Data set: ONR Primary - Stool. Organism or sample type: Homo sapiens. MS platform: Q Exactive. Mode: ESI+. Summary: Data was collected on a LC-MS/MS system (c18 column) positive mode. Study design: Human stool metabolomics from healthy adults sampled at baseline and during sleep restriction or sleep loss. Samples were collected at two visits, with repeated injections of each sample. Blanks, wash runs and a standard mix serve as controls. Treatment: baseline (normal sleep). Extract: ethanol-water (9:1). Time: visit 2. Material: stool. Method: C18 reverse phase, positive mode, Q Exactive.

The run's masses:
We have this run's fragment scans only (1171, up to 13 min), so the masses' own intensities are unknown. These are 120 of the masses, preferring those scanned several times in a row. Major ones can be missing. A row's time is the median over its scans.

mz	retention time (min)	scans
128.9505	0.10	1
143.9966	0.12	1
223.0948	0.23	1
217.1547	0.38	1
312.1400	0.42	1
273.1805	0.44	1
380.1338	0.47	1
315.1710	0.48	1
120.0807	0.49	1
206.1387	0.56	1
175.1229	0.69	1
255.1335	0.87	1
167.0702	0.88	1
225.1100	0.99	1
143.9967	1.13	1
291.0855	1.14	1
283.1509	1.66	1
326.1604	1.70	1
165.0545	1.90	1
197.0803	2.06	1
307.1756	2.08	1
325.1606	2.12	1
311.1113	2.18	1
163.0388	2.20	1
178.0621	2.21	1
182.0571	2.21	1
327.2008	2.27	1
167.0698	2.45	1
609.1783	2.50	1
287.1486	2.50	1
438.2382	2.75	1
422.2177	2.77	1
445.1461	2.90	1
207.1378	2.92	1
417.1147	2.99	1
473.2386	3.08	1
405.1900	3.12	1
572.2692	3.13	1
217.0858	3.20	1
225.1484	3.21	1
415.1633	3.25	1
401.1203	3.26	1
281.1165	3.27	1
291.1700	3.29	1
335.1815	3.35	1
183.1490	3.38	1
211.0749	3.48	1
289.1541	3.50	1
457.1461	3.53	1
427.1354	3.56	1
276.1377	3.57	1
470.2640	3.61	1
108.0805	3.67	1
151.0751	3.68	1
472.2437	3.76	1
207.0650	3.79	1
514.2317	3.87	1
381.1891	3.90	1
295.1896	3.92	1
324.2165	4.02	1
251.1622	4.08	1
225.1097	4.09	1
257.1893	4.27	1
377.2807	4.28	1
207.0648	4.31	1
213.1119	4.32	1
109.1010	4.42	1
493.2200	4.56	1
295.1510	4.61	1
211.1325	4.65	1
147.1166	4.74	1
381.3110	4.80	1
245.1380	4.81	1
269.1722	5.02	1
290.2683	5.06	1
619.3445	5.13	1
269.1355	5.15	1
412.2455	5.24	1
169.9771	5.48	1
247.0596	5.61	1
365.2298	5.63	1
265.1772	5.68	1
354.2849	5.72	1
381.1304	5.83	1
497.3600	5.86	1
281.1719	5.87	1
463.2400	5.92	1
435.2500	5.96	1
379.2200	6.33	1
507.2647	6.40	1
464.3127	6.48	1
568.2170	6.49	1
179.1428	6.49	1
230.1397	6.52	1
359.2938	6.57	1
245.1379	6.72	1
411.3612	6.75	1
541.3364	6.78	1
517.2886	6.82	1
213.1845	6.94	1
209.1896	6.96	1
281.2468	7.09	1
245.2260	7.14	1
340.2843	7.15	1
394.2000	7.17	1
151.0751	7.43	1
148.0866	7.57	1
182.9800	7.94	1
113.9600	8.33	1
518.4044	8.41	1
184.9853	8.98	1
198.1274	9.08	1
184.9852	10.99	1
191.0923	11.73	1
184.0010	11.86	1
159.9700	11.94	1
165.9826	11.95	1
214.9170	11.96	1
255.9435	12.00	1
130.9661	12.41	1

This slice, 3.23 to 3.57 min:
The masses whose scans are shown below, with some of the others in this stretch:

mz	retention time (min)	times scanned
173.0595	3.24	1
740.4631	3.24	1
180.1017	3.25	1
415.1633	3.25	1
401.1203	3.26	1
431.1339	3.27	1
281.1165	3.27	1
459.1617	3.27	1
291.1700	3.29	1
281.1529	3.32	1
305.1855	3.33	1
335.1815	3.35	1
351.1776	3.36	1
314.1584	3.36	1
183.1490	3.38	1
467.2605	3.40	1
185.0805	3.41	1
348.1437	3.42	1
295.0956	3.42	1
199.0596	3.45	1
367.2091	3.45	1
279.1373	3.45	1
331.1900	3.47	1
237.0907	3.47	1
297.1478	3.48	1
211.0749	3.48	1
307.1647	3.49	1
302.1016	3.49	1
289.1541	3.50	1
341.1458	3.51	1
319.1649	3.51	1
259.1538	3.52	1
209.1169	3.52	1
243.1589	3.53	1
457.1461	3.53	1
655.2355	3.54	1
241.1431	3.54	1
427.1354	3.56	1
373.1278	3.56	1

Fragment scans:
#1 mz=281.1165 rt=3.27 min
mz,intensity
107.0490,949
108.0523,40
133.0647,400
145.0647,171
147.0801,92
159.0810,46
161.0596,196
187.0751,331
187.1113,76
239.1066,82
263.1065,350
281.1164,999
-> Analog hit: Enterodiol | OCC(Cc1cccc(O)c1)C(CO)Cc1cccc(O)c1 | [M+H-H2O]+ | delta -4.0313 | -H4. Ion formula C18H17O3+. The formula is firmer than the structure.
Annotated peaks:
- m/z 107.0490 C7H7O+
- m/z 133.0647 C9H9O+
- m/z 145.0647 C10H9O+
- m/z 147.0801 C10H11O+
- m/z 159.0810 C11H11O+
- m/z 263.1065 C18H15O2+
- m/z 281.1164 C18H17O3+ (precursor)

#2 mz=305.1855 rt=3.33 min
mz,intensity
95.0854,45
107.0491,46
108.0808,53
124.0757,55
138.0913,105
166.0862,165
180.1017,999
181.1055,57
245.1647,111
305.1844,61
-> Ion formula C17H25N2O3+; adduct and structure open. (p = 0.98).
Annotated peaks:
- m/z 95.0854 C7H11+
- m/z 107.0491 C7H7O+
- m/z 108.0808 C7H10N+
- m/z 124.0757 C7H10NO+
- m/z 138.0913 C8H12NO+
- m/z 166.0862 C9H12NO2+
- m/z 180.1017 C10H14NO2+
- m/z 245.1647 C15H21N2O+
- m/z 305.1844 C17H25N2O3+ (precursor)

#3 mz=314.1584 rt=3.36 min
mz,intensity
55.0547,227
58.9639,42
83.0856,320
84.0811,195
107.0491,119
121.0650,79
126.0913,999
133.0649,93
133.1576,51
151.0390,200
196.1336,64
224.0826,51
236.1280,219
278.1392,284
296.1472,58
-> Ion formula C15H24NO6+; adduct and structure open. (p = 0.97). Class: Carboxylic acids and derivatives.
Annotated peaks:
- m/z 55.0547 C4H7+
- m/z 83.0856 C6H11+
- m/z 84.0811 C5H10N+
- m/z 107.0491 C7H7O+
- m/z 121.0650 C8H9O+
- m/z 126.0913 C7H12NO+
- m/z 133.0649 C9H9O+
- m/z 151.0390 C8H7O3+
- m/z 196.1336 C11H18NO2+
- m/z 236.1280 C13H18NO3+
- m/z 278.1392 C15H20NO4+

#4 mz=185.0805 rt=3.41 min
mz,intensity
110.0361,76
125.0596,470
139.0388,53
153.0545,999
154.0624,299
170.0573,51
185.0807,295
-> 3,4,5-Trimethoxyphenol, C9H12O4, [M+H]+, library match (level 2). SMILES COc1cc(O)cc(OC)c1OC. Belongs to Benzenoids > Phenols.
Annotated peaks:
- m/z 125.0596 C7H9O2+
- m/z 139.0388 C7H7O3+
- m/z 153.0545 C8H9O3+
- m/z 154.0624 C8H10O3+•
- m/z 185.0807 C9H13O4+ (precursor)

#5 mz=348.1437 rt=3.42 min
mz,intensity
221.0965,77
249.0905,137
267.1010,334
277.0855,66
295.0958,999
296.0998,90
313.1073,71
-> Ion formula C18H22NO6+; adduct and structure open. (p = 0.99).
Annotated peaks:
- m/z 221.0965 C16H13O+
- m/z 249.0905 C17H13O2+
- m/z 267.1010 C17H15O3+
- m/z 277.0855 C18H13O3+
- m/z 295.0958 C18H15O4+
- m/z 313.1073 C18H17O5+

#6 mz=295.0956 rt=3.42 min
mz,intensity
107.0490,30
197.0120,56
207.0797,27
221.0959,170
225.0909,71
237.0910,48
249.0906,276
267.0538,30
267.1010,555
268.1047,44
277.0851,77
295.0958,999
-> Ion formula C18H15O4+; adduct and structure open. (p = 1.00).
Annotated peaks:
- m/z 107.0490 C7H7O+
- m/z 207.0797 C15H11O+
- m/z 221.0959 C16H13O+
- m/z 225.0909 C15H13O2+
- m/z 237.0910 C16H13O2+
- m/z 249.0906 C17H13O2+
- m/z 267.1010 C17H15O3+
- m/z 277.0851 C18H13O3+
- m/z 295.0958 C18H15O4+ (precursor)

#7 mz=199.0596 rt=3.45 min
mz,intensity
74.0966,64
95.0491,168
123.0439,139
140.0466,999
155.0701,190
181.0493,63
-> [M+H]+, C9H10O5, COc1cc(C(=O)O)cc(OC)c1O, Syringic acid [level 2]. Compound class: Benzenoids > Benzene and substituted derivatives.
Annotated peaks:
- m/z 95.0491 C6H7O+
- m/z 123.0439 C7H7O2+
- m/z 140.0466 C7H8O3+•
- m/z 155.0701 C8H11O3+
- m/z 181.0493 C9H9O4+

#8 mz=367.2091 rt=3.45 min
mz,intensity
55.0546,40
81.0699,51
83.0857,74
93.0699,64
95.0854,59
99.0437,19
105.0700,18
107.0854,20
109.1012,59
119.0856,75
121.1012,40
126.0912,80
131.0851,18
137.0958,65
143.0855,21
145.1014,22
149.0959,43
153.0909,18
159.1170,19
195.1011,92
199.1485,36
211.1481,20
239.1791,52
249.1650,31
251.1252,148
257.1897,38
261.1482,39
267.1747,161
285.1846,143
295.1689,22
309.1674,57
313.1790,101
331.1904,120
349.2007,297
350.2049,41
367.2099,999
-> Ion C20H31O6+, likely [M+H]+ of C20H30O6; structure open. (p = 0.90).
Annotated peaks:
- m/z 55.0546 C4H7+
- m/z 81.0699 C6H9+
- m/z 83.0857 C6H11+
- m/z 93.0699 C7H9+
- m/z 95.0854 C7H11+
- m/z 99.0437 C5H7O2+
- m/z 105.0700 C8H9+
- m/z 107.0854 C8H11+
- m/z 109.1012 C8H13+
- m/z 119.0856 C9H11+
- m/z 121.1012 C9H13+
- m/z 131.0851 C10H11+
- m/z 137.0958 C9H13O+
- m/z 143.0855 C11H11+
- m/z 145.1014 C11H13+
- m/z 149.0959 C10H13O+
- m/z 153.0909 C9H13O2+
- m/z 159.1170 C12H15+
- m/z 195.1011 C11H15O3+
- m/z 199.1485 C15H19+
- m/z 239.1791 C18H23+
- m/z 257.1897 C18H25O+
- m/z 261.1482 C16H21O3+
- m/z 267.1747 C19H23O+
- m/z 285.1846 C19H25O2+
- m/z 295.1689 C20H23O2+
- m/z 313.1790 C20H25O3+
- m/z 331.1904 C20H27O4+
- m/z 349.2007 C20H29O5+
- m/z 367.2099 C20H31O6+ (precursor)

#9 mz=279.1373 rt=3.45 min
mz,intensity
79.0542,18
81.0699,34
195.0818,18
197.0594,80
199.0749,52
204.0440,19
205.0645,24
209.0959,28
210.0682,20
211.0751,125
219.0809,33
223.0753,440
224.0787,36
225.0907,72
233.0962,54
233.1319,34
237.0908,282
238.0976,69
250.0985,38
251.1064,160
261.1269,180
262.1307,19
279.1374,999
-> Ion formula C19H19O2+; adduct and structure open. (p = 1.00).
Annotated peaks:
- m/z 79.0542 C6H7+
- m/z 81.0699 C6H9+
- m/z 197.0594 C13H9O2+
- m/z 199.0749 C13H11O2+
- m/z 205.0645 C15H9O+
- m/z 209.0959 C15H13O+
- m/z 211.0751 C14H11O2+
- m/z 219.0809 C16H11O+
- m/z 223.0753 C15H11O2+
- m/z 225.0907 C15H13O2+
- m/z 233.0962 C17H13O+
- m/z 233.1319 C18H17+
- m/z 237.0908 C16H13O2+
- m/z 251.1064 C17H15O2+
- m/z 261.1269 C19H17O+
- m/z 279.1374 C19H19O2+ (precursor)

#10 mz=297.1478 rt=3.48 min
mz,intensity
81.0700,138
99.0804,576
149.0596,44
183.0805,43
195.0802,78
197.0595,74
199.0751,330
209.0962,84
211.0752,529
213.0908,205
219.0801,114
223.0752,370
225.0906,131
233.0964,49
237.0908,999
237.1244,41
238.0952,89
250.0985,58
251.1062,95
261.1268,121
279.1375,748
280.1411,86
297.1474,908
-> Ion formula C19H21O3+; adduct and structure open. (p = 1.00).
Annotated peaks:
- m/z 81.0700 C6H9+
- m/z 99.0804 C6H11O+
- m/z 149.0596 C9H9O2+
- m/z 183.0805 C13H11O+
- m/z 195.0802 C14H11O+
- m/z 197.0595 C13H9O2+
- m/z 199.0751 C13H11O2+
- m/z 209.0962 C15H13O+
- m/z 211.0752 C14H11O2+
- m/z 213.0908 C14H13O2+
- m/z 219.0801 C16H11O+
- m/z 223.0752 C15H11O2+
- m/z 225.0906 C15H13O2+
- m/z 233.0964 C17H13O+
- m/z 237.0908 C16H13O2+
- m/z 251.1062 C17H15O2+
- m/z 261.1268 C19H17O+
- m/z 279.1375 C19H19O2+
- m/z 297.1474 C19H21O3+ (precursor)

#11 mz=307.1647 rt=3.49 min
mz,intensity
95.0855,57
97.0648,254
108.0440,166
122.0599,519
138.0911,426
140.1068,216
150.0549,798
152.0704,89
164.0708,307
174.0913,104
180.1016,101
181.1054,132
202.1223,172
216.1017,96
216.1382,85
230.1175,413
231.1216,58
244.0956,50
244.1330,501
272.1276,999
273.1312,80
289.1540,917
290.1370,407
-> Ion formula C16H23N2O4+; adduct and structure open. (p = 0.98).
Annotated peaks:
- m/z 95.0855 C7H11+
- m/z 97.0648 C6H9O+
- m/z 108.0440 C6H6NO+
- m/z 122.0599 C7H8NO+
- m/z 138.0911 C8H12NO+
- m/z 140.1068 C8H14NO+
- m/z 150.0549 C8H8NO2+
- m/z 152.0704 C8H10NO2+
- m/z 164.0708 C9H10NO2+
- m/z 174.0913 C11H12NO+
- m/z 180.1016 C10H14NO2+
- m/z 202.1223 C13H16NO+
- m/z 216.1017 C13H14NO2+
- m/z 216.1382 C14H18NO+
- m/z 230.1175 C14H16NO2+
- m/z 244.1330 C15H18NO2+
- m/z 272.1276 C16H18NO3+
- m/z 289.1540 C16H21N2O3+

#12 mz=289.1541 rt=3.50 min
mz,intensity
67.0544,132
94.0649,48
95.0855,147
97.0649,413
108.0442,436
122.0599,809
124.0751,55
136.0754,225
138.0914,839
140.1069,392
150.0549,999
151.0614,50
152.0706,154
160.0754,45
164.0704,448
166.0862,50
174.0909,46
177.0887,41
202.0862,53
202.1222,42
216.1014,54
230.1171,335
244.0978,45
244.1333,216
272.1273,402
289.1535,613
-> Ion formula C16H21N2O3+; adduct and structure open. (p = 0.99).
Annotated peaks:
- m/z 67.0544 C5H7+
- m/z 94.0649 C6H8N+
- m/z 95.0855 C7H11+
- m/z 97.0649 C6H9O+
- m/z 108.0442 C6H6NO+
- m/z 122.0599 C7H8NO+
- m/z 124.0751 C7H10NO+
- m/z 136.0754 C8H10NO+
- m/z 138.0914 C8H12NO+
- m/z 140.1069 C8H14NO+
- m/z 150.0549 C8H8NO2+
- m/z 152.0706 C8H10NO2+
- m/z 160.0754 C10H10NO+
- m/z 164.0704 C9H10NO2+
- m/z 166.0862 C9H12NO2+
- m/z 174.0909 C11H12NO+
- m/z 202.0862 C12H12NO2+
- m/z 202.1222 C13H16NO+
- m/z 216.1014 C13H14NO2+
- m/z 230.1171 C14H16NO2+
- m/z 244.1333 C15H18NO2+
- m/z 272.1273 C16H18NO3+
- m/z 289.1535 C16H21N2O3+ (precursor)

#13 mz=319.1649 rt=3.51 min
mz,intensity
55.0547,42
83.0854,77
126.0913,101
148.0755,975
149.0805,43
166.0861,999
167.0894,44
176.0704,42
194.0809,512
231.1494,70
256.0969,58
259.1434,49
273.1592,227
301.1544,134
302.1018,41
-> Ion C17H23N2O4+, likely [M+H]+ of C17H22N2O4; structure open. (p = 0.95).
Annotated peaks:
- m/z 55.0547 C4H7+
- m/z 83.0854 C6H11+
- m/z 126.0913 C7H12NO+
- m/z 148.0755 C9H10NO+
- m/z 166.0861 C9H12NO2+
- m/z 176.0704 C10H10NO2+
- m/z 194.0809 C10H12NO3+
- m/z 231.1494 C14H19N2O+
- m/z 256.0969 C15H14NO3+
- m/z 259.1434 C15H19N2O2+
- m/z 273.1592 C16H21N2O2+
- m/z 301.1544 C17H21N2O3+

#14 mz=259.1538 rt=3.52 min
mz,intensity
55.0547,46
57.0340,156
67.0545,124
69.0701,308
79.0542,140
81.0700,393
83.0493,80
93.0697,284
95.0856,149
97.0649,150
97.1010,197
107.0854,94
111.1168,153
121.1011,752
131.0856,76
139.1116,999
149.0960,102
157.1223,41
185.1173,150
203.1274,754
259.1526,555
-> Ion formula probably C13H23O5+. (p = 0.88).
Annotated peaks:
- m/z 55.0547 C4H7+
- m/z 57.0340 C3H5O+
- m/z 67.0545 C5H7+
- m/z 69.0701 C5H9+
- m/z 79.0542 C6H7+
- m/z 81.0700 C6H9+
- m/z 83.0493 C5H7O+
- m/z 93.0697 C7H9+
- m/z 95.0856 C7H11+
- m/z 97.0649 C6H9O+
- m/z 97.1010 C7H13+
- m/z 107.0854 C8H11+
- m/z 111.1168 C8H15+
- m/z 121.1011 C9H13+
- m/z 131.0856 C10H11+
- m/z 139.1116 C9H15O+
- m/z 149.0960 C10H13O+
- m/z 157.1223 C9H17O2+
- m/z 185.1173 C10H17O3+
- m/z 203.1274 C10H19O4+
- m/z 259.1526 C13H23O5+ (precursor)
Possible structures for C13H22O5 [M+H]+ (probability):
- 10-(oxiran-2-ylmethoxy)-10-oxodecanoic acid, O=C(O)CCCCCCCCC(=O)OCC1CO1, p=0.22
- none of these, p=0.78

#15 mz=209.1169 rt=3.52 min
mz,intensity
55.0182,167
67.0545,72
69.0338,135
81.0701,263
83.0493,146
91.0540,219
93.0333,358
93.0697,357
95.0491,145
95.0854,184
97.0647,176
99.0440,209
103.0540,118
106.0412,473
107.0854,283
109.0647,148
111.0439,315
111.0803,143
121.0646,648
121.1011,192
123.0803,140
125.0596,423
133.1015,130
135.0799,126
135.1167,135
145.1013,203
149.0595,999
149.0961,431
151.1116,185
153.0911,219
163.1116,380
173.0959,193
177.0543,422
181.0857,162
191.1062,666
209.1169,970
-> Ion formula C12H17O3+; adduct and structure open. (p = 0.99).
Annotated peaks:
- m/z 55.0182 C3H3O+
- m/z 67.0545 C5H7+
- m/z 69.0338 C4H5O+
- m/z 81.0701 C6H9+
- m/z 83.0493 C5H7O+
- m/z 91.0540 C7H7+
- m/z 93.0333 C6H5O+
- m/z 93.0697 C7H9+
- m/z 95.0491 C6H7O+
- m/z 95.0854 C7H11+
- m/z 97.0647 C6H9O+
- m/z 99.0440 C5H7O2+
- m/z 103.0540 C8H7+
- m/z 106.0412 C7H6O+•
- m/z 107.0854 C8H11+
- m/z 109.0647 C7H9O+
- m/z 111.0439 C6H7O2+
- m/z 111.0803 C7H11O+
- m/z 121.0646 C8H9O+
- m/z 121.1011 C9H13+
- m/z 123.0803 C8H11O+
- m/z 125.0596 C7H9O2+
- m/z 133.1015 C10H13+
- m/z 135.0799 C9H11O+
- m/z 135.1167 C10H15+
- m/z 145.1013 C11H13+
- m/z 149.0595 C9H9O2+
- m/z 149.0961 C10H13O+
- m/z 151.1116 C10H15O+
- m/z 153.0911 C9H13O2+
- m/z 163.1116 C11H15O+
- m/z 173.0959 C12H13O+
- m/z 181.0857 C10H13O3+
- m/z 191.1062 C12H15O2+
- m/z 209.1169 C12H17O3+ (precursor)

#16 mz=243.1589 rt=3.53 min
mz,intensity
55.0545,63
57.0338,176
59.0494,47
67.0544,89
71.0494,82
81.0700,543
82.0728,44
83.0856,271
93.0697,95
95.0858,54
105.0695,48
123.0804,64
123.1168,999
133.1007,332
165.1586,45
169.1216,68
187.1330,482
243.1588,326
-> Ion C13H23O4+, likely [M+H]+ of C13H22O4; structure open. (p = 0.94).
Annotated peaks:
- m/z 55.0545 C4H7+
- m/z 57.0338 C3H5O+
- m/z 59.0494 C3H7O+
- m/z 67.0544 C5H7+
- m/z 71.0494 C4H7O+
- m/z 81.0700 C6H9+
- m/z 83.0856 C6H11+
- m/z 93.0697 C7H9+
- m/z 95.0858 C7H11+
- m/z 105.0695 C8H9+
- m/z 123.0804 C8H11O+
- m/z 123.1168 C9H15+
- m/z 133.1007 C10H13+
- m/z 169.1216 C10H17O2+
- m/z 187.1330 C10H19O3+
- m/z 243.1588 C13H23O4+ (precursor)

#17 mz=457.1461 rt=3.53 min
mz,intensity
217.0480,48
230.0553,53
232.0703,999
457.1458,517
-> Ion C22H26NaO9+, likely [M+Na]+ of C22H26O9; structure open. (p = 0.91).
Annotated peaks:
- m/z 217.0480 C10H10NaO4+
- m/z 232.0703 C11H13NaO4+•
- m/z 457.1458 C22H26NaO9+ (precursor)
Possible structures for C22H26O9 [M+Na]+ (probability):
- COc1cc(C(=O)C(CO)Oc2c(OC)cc(C=CCO)cc2OC)cc(OC)c1O (in silico), p=0.12
- COc1cc(C(O)C(CO)Oc2c(OC)cc(C=CCO)cc2OC)cc2c1OCO2 (in silico), p=0.05
- none of these, p=0.83

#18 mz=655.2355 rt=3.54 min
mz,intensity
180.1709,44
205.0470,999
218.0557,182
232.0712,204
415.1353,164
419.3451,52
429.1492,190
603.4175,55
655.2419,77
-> Ion C32H40NaO13+, likely [M+Na]+ of C32H40O13; structure open. (p = 0.96).
Annotated peaks:
- m/z 205.0470 C9H10NaO4+
- m/z 218.0557 C10H11NaO4+•
- m/z 232.0712 C11H13NaO4+•
- m/z 415.1353 C20H24NaO8+
- m/z 655.2419 C32H40NaO13+ (precursor)
Possible structures for C32H40O13 [M+Na]+ (probability):
- COc1cc(C(O)C(CO)Oc2c(OC)cc(C(O)C(CO)Oc3c(OC)cc(C=CCO)cc3OC)cc2OC)ccc1O (in silico), p=0.08
- COc1cc(C(O)C(CO)Oc2c(OC)cc(C=CCO)cc2OC)ccc1OC(CO)C(O)c1cc(OC)c(O)c(OC)c1 (in silico), p=0.03
- none of these, p=0.89

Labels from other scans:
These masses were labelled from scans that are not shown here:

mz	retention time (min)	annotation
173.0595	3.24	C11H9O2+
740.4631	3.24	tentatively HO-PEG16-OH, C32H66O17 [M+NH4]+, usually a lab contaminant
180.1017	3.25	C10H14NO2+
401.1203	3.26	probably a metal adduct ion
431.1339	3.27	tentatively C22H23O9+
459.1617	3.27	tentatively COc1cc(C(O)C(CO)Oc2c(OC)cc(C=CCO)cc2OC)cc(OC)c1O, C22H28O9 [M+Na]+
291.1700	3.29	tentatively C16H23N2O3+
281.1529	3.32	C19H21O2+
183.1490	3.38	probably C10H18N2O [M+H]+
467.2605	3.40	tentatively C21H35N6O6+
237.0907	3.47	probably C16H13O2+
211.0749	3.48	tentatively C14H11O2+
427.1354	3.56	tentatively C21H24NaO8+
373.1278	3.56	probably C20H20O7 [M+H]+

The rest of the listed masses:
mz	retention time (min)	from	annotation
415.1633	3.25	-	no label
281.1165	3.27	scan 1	C18H17O3+
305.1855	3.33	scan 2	C17H25N2O3+
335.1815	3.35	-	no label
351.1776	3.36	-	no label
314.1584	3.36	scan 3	C15H24NO6+
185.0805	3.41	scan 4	putatively 3,4,5-Trimethoxyphenol, C9H12O4 [M+H]+
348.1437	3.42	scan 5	C18H22NO6+
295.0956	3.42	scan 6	C18H15O4+
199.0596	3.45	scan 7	putatively Syringic acid, C9H10O5 [M+H]+
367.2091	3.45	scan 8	probably C20H30O6 [M+H]+
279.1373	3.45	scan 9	C19H19O2+
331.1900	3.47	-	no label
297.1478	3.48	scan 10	C19H21O3+
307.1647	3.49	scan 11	C16H23N2O4+
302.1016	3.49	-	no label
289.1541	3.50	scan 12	C16H21N2O3+
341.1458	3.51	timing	probably [M+Na]+ of the molecule that gives 319.1649 (C17H22N2O4)
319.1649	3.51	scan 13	probably C17H22N2O4 [M+H]+
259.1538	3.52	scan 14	tentatively C13H23O5+
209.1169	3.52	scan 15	C12H17O3+
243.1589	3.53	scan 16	probably C13H22O4 [M+H]+
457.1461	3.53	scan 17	probably C22H26O9 [M+Na]+
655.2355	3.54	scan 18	probably C32H40O13 [M+Na]+
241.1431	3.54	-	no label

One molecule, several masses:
- At 3.51 min, 2 masses probably come from one molecule, C17H22N2O4: 319.1649 [M+H]+ and 341.1458 [M+Na]+.